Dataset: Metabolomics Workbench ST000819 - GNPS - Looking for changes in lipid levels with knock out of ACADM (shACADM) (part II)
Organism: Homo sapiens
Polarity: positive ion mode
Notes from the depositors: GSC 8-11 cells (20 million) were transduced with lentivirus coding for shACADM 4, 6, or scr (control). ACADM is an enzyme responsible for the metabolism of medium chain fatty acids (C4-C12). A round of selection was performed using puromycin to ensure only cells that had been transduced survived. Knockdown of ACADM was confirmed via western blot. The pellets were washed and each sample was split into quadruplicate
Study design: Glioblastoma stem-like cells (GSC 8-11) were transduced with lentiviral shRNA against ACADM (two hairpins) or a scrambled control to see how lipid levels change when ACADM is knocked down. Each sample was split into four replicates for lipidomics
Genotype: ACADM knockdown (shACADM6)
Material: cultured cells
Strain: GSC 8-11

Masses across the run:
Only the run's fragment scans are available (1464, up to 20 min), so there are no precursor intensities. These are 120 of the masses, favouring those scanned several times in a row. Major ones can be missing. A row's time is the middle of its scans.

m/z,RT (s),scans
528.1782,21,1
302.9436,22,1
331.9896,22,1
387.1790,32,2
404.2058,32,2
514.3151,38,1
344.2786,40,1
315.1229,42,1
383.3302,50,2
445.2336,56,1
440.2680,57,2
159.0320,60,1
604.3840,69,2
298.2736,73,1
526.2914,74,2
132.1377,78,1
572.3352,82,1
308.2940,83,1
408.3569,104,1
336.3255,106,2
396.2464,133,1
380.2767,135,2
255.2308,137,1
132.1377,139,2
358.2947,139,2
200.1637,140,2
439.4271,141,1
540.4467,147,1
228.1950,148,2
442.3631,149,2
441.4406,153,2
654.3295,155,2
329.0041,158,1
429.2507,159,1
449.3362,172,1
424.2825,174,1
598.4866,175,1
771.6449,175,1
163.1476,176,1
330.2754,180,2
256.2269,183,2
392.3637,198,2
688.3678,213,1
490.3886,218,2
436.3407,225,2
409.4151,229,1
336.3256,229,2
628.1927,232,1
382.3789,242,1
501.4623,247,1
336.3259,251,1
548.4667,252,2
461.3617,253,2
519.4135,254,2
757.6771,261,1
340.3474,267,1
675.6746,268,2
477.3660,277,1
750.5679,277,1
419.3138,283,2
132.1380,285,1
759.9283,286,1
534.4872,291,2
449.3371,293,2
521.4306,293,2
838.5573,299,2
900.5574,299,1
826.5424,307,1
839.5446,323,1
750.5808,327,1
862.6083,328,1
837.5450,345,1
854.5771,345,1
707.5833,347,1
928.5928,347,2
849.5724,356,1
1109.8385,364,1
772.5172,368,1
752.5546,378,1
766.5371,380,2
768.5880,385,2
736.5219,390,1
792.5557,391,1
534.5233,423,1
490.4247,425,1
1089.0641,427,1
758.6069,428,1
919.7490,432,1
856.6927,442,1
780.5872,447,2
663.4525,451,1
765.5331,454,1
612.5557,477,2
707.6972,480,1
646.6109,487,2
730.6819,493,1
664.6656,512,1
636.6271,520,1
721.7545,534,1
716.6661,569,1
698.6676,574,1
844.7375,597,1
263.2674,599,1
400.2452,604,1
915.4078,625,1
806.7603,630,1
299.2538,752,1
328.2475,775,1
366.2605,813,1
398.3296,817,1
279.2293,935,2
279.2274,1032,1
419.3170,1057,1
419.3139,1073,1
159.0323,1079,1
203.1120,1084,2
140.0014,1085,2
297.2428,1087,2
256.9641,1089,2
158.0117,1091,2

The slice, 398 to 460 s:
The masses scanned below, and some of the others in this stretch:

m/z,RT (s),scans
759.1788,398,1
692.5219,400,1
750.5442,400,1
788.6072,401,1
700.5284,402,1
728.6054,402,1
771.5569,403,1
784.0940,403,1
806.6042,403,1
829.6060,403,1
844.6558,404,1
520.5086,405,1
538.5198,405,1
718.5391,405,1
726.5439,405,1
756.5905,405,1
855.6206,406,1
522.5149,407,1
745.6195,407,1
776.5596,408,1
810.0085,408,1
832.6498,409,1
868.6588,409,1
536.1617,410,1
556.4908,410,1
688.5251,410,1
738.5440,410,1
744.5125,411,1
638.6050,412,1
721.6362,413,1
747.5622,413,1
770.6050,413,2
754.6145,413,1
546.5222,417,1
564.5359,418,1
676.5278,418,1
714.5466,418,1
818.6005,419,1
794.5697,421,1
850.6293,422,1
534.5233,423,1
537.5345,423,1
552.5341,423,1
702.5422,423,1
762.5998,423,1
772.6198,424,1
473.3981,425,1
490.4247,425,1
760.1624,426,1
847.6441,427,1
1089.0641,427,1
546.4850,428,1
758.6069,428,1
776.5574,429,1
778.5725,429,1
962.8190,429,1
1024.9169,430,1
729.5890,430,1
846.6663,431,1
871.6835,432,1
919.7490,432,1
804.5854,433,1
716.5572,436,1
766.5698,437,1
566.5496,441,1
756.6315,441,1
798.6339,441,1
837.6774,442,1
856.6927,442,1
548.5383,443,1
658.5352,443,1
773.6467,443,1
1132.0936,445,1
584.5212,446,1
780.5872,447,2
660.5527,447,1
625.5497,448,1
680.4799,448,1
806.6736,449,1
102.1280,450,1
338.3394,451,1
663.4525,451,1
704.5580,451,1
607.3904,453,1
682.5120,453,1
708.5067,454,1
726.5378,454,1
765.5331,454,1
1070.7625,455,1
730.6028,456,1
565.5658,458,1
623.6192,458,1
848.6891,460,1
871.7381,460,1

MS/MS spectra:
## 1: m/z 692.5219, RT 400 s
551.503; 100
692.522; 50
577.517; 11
Tentatively the lipid PE 32:0 (C37H74NO8P, [M+H]+). Estimated probability 0.66.
Peaks:
551.503 C35H67O4+
692.522 C37H75NO8P+ (precursor)

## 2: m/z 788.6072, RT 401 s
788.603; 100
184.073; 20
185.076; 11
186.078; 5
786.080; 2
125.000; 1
The ion is C44H85NO8P+. Estimated probability 0.97. Class: Glycerophospholipids. The selected precursor is its M+2 isotope peak.

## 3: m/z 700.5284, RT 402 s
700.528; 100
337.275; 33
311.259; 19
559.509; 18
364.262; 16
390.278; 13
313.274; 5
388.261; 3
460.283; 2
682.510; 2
Tentatively the lipid PE O-34:3 (C39H74NO7P, [M+H]+). Estimated probability 0.55.
Peaks:
311.259 C19H35O3+
313.274 C19H37O3+
337.275 C21H37O3+
388.261 C20H39NO4P+
390.278 C20H41NO4P+
460.283 C23H43NO6P+
559.509 C37H67O3+
700.528 C39H75NO7P+ (precursor)

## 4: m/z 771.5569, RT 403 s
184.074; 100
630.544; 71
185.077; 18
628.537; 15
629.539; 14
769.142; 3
Best ion formula, uncertain: C42H80N2O8P+. Estimated probability 0.79.
Peaks:
184.074 C5H15NO4P+
630.544 C40H72NO4+

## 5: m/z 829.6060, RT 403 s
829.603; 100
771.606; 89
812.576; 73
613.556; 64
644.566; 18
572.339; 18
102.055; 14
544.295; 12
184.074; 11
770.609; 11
Precursor loses NH3 to 812.576. Small ions: 102.055 C4H8NO2+.

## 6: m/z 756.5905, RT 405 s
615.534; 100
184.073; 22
Best ion formula, uncertain: C43H83NO7P+. Estimated probability 0.53.
Peaks:
184.073 C5H15NO4P+
615.534 C40H71O4+

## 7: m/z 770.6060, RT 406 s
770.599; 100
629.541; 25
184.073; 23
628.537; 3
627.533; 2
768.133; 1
Level 3: PC O-36:3 | C44H84NO7P | [M+H]+.
Peaks:
184.073 C5H15NO4P+
627.533 C41H71O4+
770.599 C44H85NO7P+ (precursor)

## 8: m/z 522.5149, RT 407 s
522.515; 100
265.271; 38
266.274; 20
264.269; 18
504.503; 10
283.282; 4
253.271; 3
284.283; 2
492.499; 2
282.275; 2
Best ion formula, uncertain: C34H66NO2+. The selected precursor is its M+2 isotope peak.

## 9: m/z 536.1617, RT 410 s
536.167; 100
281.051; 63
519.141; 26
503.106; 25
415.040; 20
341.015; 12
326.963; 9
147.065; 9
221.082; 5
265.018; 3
Reads as siloxane background ion. Estimated probability 0.95.

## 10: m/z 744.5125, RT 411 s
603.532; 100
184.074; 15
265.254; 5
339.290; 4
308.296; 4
Tentative formulas, best first: C40H75NO9P+, score 0.14.

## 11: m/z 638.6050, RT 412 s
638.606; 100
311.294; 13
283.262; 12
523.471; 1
Best ion formula, uncertain: C40H80NO4+. Estimated probability 0.82.
Peaks:
283.262 C18H35O2+
311.294 C20H39O2+
523.471 C33H63O4+
638.606 C40H80NO4+ (precursor)

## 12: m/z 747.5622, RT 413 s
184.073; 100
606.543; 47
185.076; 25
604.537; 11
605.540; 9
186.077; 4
Tentative formulas, best first: C40H80N2O8P+, score 0.19. Precursor loses C2H8NO4P to 606.543.

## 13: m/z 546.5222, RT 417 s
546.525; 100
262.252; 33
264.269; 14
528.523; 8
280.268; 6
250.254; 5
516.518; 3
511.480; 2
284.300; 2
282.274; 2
The ion is C36H68NO2+. A better scan would help confirm this. Estimated probability 0.96.
Peaks:
250.254 C17H32N+
262.252 C18H32N+
264.269 C18H34N+
546.525 C36H68NO2+ (precursor)

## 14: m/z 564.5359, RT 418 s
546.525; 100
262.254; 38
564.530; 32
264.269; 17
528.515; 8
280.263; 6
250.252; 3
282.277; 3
Tentatively the lipid Cer 36:2;O2 (C36H69NO3, [M+H]+). Estimated probability 0.58.
Peaks:
262.254 C18H32N+
264.269 C18H34N+
280.263 C18H34NO+
528.515 C36H66NO+
546.525 C36H68NO2+
564.530 C36H70NO3+ (precursor)

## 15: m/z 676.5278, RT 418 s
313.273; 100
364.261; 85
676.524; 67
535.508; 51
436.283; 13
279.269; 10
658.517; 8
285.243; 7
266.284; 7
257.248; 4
Tentatively the lipid PE O-32:1 (C37H74NO7P, [M+H]+). Estimated probability 0.62.
Peaks:
257.248 C16H33O2+
266.284 C18H36N+
279.269 C19H35O+
285.243 C17H33O3+
313.273 C19H37O3+
436.283 C21H43NO6P+
535.508 C35H67O3+
658.517 C37H73NO6P+
676.524 C37H75NO7P+ (precursor)

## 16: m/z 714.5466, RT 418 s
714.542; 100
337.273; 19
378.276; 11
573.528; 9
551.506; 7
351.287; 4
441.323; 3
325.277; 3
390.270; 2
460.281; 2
Best ion formula, uncertain: C40H77NO7P+.
Peaks:
325.277 C23H35N+•
337.273 C21H37O3+
351.287 C22H39O3+
460.281 C23H43NO6P+
714.542 C40H77NO7P+ (precursor)

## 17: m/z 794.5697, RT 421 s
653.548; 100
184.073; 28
Best ion formula, uncertain: C45H81NO8P+. Estimated probability 0.84.
Peaks:
184.073 C5H15NO4P+
653.548 C43H73O4+

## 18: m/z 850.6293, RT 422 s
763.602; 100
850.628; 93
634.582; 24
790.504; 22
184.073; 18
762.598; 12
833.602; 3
Likely formula C49H88NO8P ([M+H]+, ion C49H89NO8P+). Estimated probability 0.85.
Peaks:
184.073 C5H15NO4P+
850.628 C49H89NO8P+ (precursor)

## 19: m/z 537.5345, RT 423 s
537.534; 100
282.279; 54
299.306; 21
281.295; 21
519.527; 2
Likely N-[2-(hexadecanoylamino)ethyl]hexadecanamide, CCCCCCCCCCCCCCCC(=O)NCCNC(=O)CCCCCCCCCCCCCCC or a close isomer (C34H68N2O2, [M+H]+). Estimated probability 0.73.
Peaks:
281.295 C18H37N2+
282.279 C18H36NO+
299.306 C18H39N2O+
537.534 C34H69N2O2+ (precursor)

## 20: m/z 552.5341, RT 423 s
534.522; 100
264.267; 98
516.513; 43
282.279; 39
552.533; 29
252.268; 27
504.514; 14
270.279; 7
ceramide; Cer 18:1;O2/17:0; C35H69NO3; [M+H]+.
Peaks:
252.268 C17H34N+
264.267 C18H34N+
270.279 C17H36NO+
282.279 C18H36NO+
504.514 C34H66NO+
516.513 C35H66NO+
534.522 C35H68NO2+
552.533 C35H70NO3+ (precursor)

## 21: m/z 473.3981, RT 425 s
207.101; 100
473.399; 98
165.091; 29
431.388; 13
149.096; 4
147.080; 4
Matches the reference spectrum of alpha-TOCHOPHERYL ACETATE. Formula C31H52O3, ion [M+H]+, structure Cc1c(C)c(OC(C)=O)c(C)c2c1OC(C)(CCCC(C)CCCC(C)CCCC(C)C)CC2. The spectrum does not place double bonds or branches.
Peaks:
147.080 C10H11O+
149.096 C10H13O+
165.091 C10H13O2+
207.101 C12H15O3+
431.388 C29H51O2+
473.399 C31H53O3+ (precursor)

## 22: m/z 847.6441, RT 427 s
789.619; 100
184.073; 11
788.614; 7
Tentatively the lipid PC O-42:7 (C50H88NO7P, [M+H]+). The selected precursor is its M+1 isotope peak. Estimated probability 0.65.

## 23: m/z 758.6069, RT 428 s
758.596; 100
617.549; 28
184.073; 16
Best ion formula, uncertain: C43H85NO7P+.
Peaks:
184.073 C5H15NO4P+
617.549 C40H73O4+
758.596 C43H85NO7P+ (precursor)

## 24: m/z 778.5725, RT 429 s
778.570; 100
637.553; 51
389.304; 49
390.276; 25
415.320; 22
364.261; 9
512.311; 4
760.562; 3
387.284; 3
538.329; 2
The ion is C45H81NO7P+. Estimated probability 0.99.
Peaks:
389.304 C25H41O3+
415.320 C27H43O3+
512.311 C27H47NO6P+
760.562 C45H79NO6P+
778.570 C45H81NO7P+ (precursor)

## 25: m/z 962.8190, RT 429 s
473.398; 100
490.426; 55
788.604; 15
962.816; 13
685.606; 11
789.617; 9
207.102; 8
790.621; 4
Comes out with scan 21, and the two masses fit one molecule, C31H52O3, as [M+H]+ there and [2M+NH4]+ here. [2M+NH4]+ of C31H52O3; a weak lead is alpha-TOCHOPHERYL ACETATE, CC(=O)Oc1c(C)c(C)c2c(c1C)CCC(C)(CCCC(C)CCCC(C)CCCC(C)C)O2 or something close to it. This ion alone may not settle the call. Estimated probability 0.55.
Peaks:
207.102 C12H15O3+
473.398 C31H53O3+
490.426 C31H56NO3+
962.816 C62H108NO6+ (precursor)

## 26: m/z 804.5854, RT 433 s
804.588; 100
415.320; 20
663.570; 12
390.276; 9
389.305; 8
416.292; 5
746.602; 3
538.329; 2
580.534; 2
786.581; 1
Tentatively the lipid PE O-42:7 (C47H82NO7P, [M+H]+). Estimated probability 0.53.
Peaks:
389.305 C25H41O3+
415.320 C27H43O3+
538.329 C29H49NO6P+
663.570 C45H75O3+
786.581 C47H81NO6P+
804.588 C47H83NO7P+ (precursor)

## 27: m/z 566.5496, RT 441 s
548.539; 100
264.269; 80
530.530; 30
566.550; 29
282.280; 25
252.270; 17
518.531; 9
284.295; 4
Lipid: Cer 18:1;O2/18:0 (C36H71NO3, [M+H]+). Double-bond positions are not determined.
Peaks:
252.270 C17H34N+
264.269 C18H34N+
282.280 C18H36NO+
284.295 C18H38NO+
518.531 C35H68NO+
530.530 C36H68NO+
548.539 C36H70NO2+
566.550 C36H72NO3+ (precursor)

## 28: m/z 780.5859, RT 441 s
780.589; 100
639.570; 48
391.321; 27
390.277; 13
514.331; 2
Likely formula C45H82NO7P ([M+H]+, ion C45H83NO7P+). A better scan would help confirm this. Estimated probability 0.82.
Peaks:
391.321 C25H43O3+
514.331 C27H49NO6P+
639.570 C43H75O3+
780.589 C45H83NO7P+ (precursor)

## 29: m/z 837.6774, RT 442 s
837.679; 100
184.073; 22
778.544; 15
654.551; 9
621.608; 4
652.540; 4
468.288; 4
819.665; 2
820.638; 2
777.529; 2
Probably SM 44:4;O2, C49H93N2O6P, as [M+H]+. Estimated probability 0.76.
Peaks:
184.073 C5H15NO4P+
468.288 C25H43NO5P+
652.540 C39H75NO4P+
837.679 C49H94N2O6P+ (precursor)

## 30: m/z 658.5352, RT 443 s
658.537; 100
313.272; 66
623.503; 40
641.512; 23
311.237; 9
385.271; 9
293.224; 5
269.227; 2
Best ion formula, uncertain: C41H72NO5+.
Peaks:
293.224 C22H29+
311.237 C22H31O+
313.272 C19H37O3+
385.271 C25H37O3+
623.503 C41H67O4+
641.512 C41H69O5+
658.537 C41H72NO5+ (precursor)

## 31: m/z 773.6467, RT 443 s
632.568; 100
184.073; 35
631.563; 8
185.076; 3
The ion is C44H90N2O6P+.

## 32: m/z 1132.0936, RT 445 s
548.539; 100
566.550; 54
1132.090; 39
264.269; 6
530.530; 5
Appears at about the same time as scan 27, and together they fit one molecule, C36H71NO3, as [M+H]+ there and [2M+H]+ here. That would make the ion C72H143N2O6+.

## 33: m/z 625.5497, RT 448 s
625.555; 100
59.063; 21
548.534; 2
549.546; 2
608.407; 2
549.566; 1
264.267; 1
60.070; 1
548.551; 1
The ion is C37H73N2O5+. This ion alone may not settle the call.

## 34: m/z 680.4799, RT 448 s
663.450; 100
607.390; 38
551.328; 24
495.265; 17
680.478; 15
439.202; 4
Likely Tris(2,4-di-tert-butylphenyl)phosphate, CC(C)(C)c1ccc(OP(=O)(Oc2ccc(C(C)(C)C)cc2C(C)(C)C)Oc2ccc(C(C)(C)C)cc2C(C)(C)C)c(C(C)(C)C)c1 or a close isomer (C42H63O4P, [M+NH4]+). Estimated probability 0.78. Class: Organic phosphoric acids and derivatives.
Peaks:
439.202 C26H32O4P+
495.265 C30H40O4P+
551.328 C34H48O4P+
607.390 C38H56O4P+
663.450 C42H64O4P+
680.478 C42H67NO4P+ (precursor)
Structure candidates for C42H63O4P [M+NH4]+, most likely first:
Tris(2,4-di-tert-butylphenyl)phosphate, CC(C)(C)c1ccc(OP(=O)(Oc2ccc(C(C)(C)C)cc2C(C)(C)C)Oc2ccc(C(C)(C)C)cc2C(C)(C)C)c(C(C)(C)C)c1: 0.45
tris(3,5-ditert-butylphenyl) phosphate, CC(C)(C)c1cc(OP(=O)(Oc2cc(C(C)(C)C)cc(C(C)(C)C)c2)Oc2cc(C(C)(C)C)cc(C(C)(C)C)c2)cc(C(C)(C)C)c1: 0.04
not listed: 0.51

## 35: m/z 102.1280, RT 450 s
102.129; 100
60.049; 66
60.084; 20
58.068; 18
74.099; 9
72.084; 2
Best ion formula, uncertain: C6H16N+.

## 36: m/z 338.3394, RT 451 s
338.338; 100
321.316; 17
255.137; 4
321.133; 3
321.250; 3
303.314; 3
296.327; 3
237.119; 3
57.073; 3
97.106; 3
Tentative formulas, best first: C22H44NO+, score 0.30.

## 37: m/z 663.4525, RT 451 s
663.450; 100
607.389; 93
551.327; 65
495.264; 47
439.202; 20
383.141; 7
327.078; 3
Comes out with scan 34, and the two masses fit one molecule, C42H63O4P, as [M+NH4]+ there and [M+H]+ here. Level 2: Tris(2,4-di-tert-butylphenyl)phosphate | C42H63O4P | [M+H]+ | CC(C)(C)c1ccc(OP(=O)(Oc2ccc(C(C)(C)C)cc2C(C)(C)C)Oc2ccc(C(C)(C)C)cc2C(C)(C)C)c(C(C)(C)C)c1.
Peaks:
383.141 C22H24O4P+
439.202 C26H32O4P+
495.264 C30H40O4P+
551.327 C34H48O4P+
607.389 C38H56O4P+
663.450 C42H64O4P+ (precursor)

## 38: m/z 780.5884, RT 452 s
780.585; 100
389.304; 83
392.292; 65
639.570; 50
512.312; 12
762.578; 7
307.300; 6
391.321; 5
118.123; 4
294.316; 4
Tentatively the lipid PE O-40:5 (C45H82NO7P, [M+H]+). Estimated probability 0.52.
Peaks:
118.123 C6H16NO+
294.316 C20H40N+
307.300 C21H39O+
389.304 C25H41O3+
391.321 C25H43O3+
512.312 C27H47NO6P+
639.570 C43H75O3+
762.578 C45H81NO6P+
780.585 C45H83NO7P+ (precursor)

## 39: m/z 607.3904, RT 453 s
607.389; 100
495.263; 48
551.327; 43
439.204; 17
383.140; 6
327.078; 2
Likely formula C38H55O4P ([M+H]+, ion C38H56O4P+). Estimated probability 0.87. Class: Organic phosphoric acids and derivatives.
Peaks:
383.140 C22H24O4P+
439.204 C26H32O4P+
495.263 C30H40O4P+
551.327 C34H48O4P+
607.389 C38H56O4P+ (precursor)
Structure candidates for C38H55O4P [M+H]+, most likely first:
CC(C)(C)c1ccc(OP(=O)(Oc2ccc(C(C)(C)C)cc2C(C)(C)C)Oc2ccc(C(C)(C)C)cc2C(C)(C)C)cc1 (in silico): 0.16
(2-tert-butylphenyl) bis(2,4-ditert-butylphenyl) phosphate, CC(C)(C)c1ccc(OP(=O)(Oc2ccccc2C(C)(C)C)Oc2ccc(C(C)(C)C)cc2C(C)(C)C)c(C(C)(C)C)c1: 0.04
not listed: 0.80

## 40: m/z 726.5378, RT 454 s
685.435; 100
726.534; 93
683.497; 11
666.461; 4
Best ion formula, uncertain: C39H78NNaO7P+.

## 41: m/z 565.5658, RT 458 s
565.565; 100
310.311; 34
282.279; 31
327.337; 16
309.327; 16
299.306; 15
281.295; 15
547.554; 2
Likely N-[2-(hexadecanoylamino)ethyl]octadecanamide, CCCCCCCCCCCCCCCCCC(=O)NCCNC(=O)CCCCCCCCCCCCCCC or a close isomer (C36H72N2O2, [M+H]+). Estimated probability 0.73.
Peaks:
281.295 C18H37N2+
282.279 C18H36NO+
299.306 C18H39N2O+
309.327 C20H41N2+
310.311 C20H40NO+
327.337 C20H43N2O+
547.554 C36H71N2O+
565.565 C36H73N2O2+ (precursor)

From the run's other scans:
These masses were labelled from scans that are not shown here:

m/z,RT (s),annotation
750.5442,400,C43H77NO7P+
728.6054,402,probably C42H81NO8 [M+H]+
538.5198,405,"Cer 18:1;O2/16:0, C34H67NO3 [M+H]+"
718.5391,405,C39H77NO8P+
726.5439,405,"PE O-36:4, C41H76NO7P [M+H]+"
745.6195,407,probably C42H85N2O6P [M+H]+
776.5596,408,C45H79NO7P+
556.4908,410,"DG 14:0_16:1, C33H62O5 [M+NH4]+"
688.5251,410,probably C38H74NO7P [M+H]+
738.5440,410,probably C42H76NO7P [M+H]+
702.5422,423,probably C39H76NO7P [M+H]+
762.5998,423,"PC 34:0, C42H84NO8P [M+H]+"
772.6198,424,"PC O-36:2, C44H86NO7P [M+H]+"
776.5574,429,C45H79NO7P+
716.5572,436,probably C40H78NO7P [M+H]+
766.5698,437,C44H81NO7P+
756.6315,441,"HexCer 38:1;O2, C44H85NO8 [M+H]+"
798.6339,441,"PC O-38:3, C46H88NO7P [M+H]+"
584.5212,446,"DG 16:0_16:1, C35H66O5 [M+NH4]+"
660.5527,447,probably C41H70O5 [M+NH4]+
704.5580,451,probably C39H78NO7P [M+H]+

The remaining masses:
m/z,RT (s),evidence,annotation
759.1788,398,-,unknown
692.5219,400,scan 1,"tentatively PE 32:0, C37H74NO8P [M+H]+"
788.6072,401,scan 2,perhaps an isotope peak of C44H85NO8P+
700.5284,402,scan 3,"tentatively PE O-34:3, C39H74NO7P [M+H]+"
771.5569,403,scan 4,tentatively C42H80N2O8P+
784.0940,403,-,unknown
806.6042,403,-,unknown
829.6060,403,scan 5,unknown
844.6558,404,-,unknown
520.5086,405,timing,probably [M+H-H2O]+ of the molecule that gives 538.5198 (Cer 18:1;O2/16:0)
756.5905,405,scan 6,tentatively C43H83NO7P+
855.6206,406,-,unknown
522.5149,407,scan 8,perhaps an isotope peak of C34H66NO2+
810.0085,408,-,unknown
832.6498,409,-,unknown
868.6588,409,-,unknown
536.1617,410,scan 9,probably a siloxane background ion
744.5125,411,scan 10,unknown
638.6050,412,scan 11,tentatively C40H80NO4+
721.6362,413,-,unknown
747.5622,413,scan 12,unknown
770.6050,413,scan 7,"PC O-36:3, C44H84NO7P [M+H]+"
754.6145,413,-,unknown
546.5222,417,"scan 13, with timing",probably [M+H-H2O]+ of the molecule that gives 564.5359 (tentatively Cer 36:2;O2)
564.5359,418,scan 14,"tentatively Cer 36:2;O2, C36H69NO3 [M+H]+"
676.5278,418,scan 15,"tentatively PE O-32:1, C37H74NO7P [M+H]+"
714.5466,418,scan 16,tentatively C40H77NO7P+
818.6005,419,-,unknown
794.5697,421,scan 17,tentatively C45H81NO8P+
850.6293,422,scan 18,probably C49H88NO8P [M+H]+
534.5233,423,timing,probably [M+H-H2O]+ of the molecule that gives 552.5341 (Cer 18:1;O2/17:0)
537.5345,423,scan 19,"likely N-[2-(hexadecanoylamino)ethyl]hexadecanamide or an isomer, C34H68N2O2 [M+H]+, usually a lab contaminant"
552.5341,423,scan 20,"Cer 18:1;O2/17:0, C35H69NO3 [M+H]+"
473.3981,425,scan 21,"putatively alpha-TOCHOPHERYL ACETATE or an isomer, C31H52O3 [M+H]+"
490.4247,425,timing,probably [M+NH4]+ of the molecule that gives 473.3981 (putatively alpha-TOCHOPHERYL ACETATE or an isomer)
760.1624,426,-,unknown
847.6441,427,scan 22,perhaps an isotope peak of C50H89NO7P+
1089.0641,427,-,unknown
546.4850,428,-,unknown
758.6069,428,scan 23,tentatively C43H85NO7P+
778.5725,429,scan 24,C45H81NO7P+
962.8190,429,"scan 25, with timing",probably [2M+NH4]+ of the molecule that gives 473.3981 (putatively alpha-TOCHOPHERYL ACETATE or an isomer)
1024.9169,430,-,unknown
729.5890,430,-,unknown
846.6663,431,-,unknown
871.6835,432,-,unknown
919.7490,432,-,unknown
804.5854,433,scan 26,"tentatively PE O-42:7, C47H82NO7P [M+H]+"
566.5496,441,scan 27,"Cer 18:1;O2/18:0, C36H71NO3 [M+H]+"
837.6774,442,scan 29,"likely SM 44:4;O2, C49H93N2O6P [M+H]+"
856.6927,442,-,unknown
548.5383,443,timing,probably [M+H-H2O]+ of the molecule that gives 566.5496 (Cer 18:1;O2/18:0)
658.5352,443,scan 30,tentatively C41H72NO5+
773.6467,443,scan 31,probably C44H90N2O6P+
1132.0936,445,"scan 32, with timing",probably [2M+H]+ of the molecule that gives 566.5496 (Cer 18:1;O2/18:0)
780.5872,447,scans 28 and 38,"tentatively PE O-40:5, C45H82NO7P [M+H]+"
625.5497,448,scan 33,probably C37H73N2O5+
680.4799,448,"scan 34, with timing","probably [M+NH4]+ of the molecule that gives 663.4525 (putatively Tris(2,4-di-tert-butylphenyl)phosphate), usually a lab contaminant"
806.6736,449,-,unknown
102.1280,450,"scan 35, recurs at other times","tentatively C6H16N+ (perhaps background, or a peak's tail)"
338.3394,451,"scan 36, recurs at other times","unknown (perhaps background, or a peak's tail)"
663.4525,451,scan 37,"putatively Tris(2,4-di-tert-butylphenyl)phosphate, C42H63O4P [M+H]+, usually a lab contaminant"
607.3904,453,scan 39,probably C38H55O4P [M+H]+
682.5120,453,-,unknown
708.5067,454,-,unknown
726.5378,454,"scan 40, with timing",probably [M+Na]+ of the molecule that gives 704.5580 (C39H78NO7P)
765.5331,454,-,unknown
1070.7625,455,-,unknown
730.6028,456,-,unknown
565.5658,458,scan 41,"likely N-[2-(hexadecanoylamino)ethyl]octadecanamide or an isomer, C36H72N2O2 [M+H]+, usually a lab contaminant"
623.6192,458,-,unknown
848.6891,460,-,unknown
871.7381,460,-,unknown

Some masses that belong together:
- At 405 s, 2 masses probably come from one molecule, Cer 18:1;O2/16:0 (C34H67NO3): 538.5198 [M+H]+ and 520.5086 [M+H-H2O]+.
- At 418 s, 2 masses probably come from one molecule, tentatively Cer 36:2;O2 (C36H69NO3): 564.5359 [M+H]+ and 546.5222 [M+H-H2O]+.
- At 423 s, 2 masses probably come from one molecule, Cer 18:1;O2/17:0 (C35H69NO3): 552.5341 [M+H]+ and 534.5233 [M+H-H2O]+.
- At 425 s, 3 masses probably come from one molecule, putatively alpha-TOCHOPHERYL ACETATE or an isomer (C31H52O3): 473.3981 [M+H]+, 490.4247 [M+NH4]+ and 962.8190 [2M+NH4]+.
- At 441 s, 3 masses probably come from one molecule, Cer 18:1;O2/18:0 (C36H71NO3): 566.5496 [M+H]+, 548.5383 [M+H-H2O]+ and 1132.0936 [2M+H]+.
- At 451 s, 2 masses probably come from one molecule, putatively Tris(2,4-di-tert-butylphenyl)phosphate (C42H63O4P), usually a lab contaminant: 663.4525 [M+H]+ and 680.4799 [M+NH4]+.
- At 451 s, 2 masses probably come from one molecule, C39H78NO7P: 704.5580 [M+H]+ and 726.5378 [M+Na]+.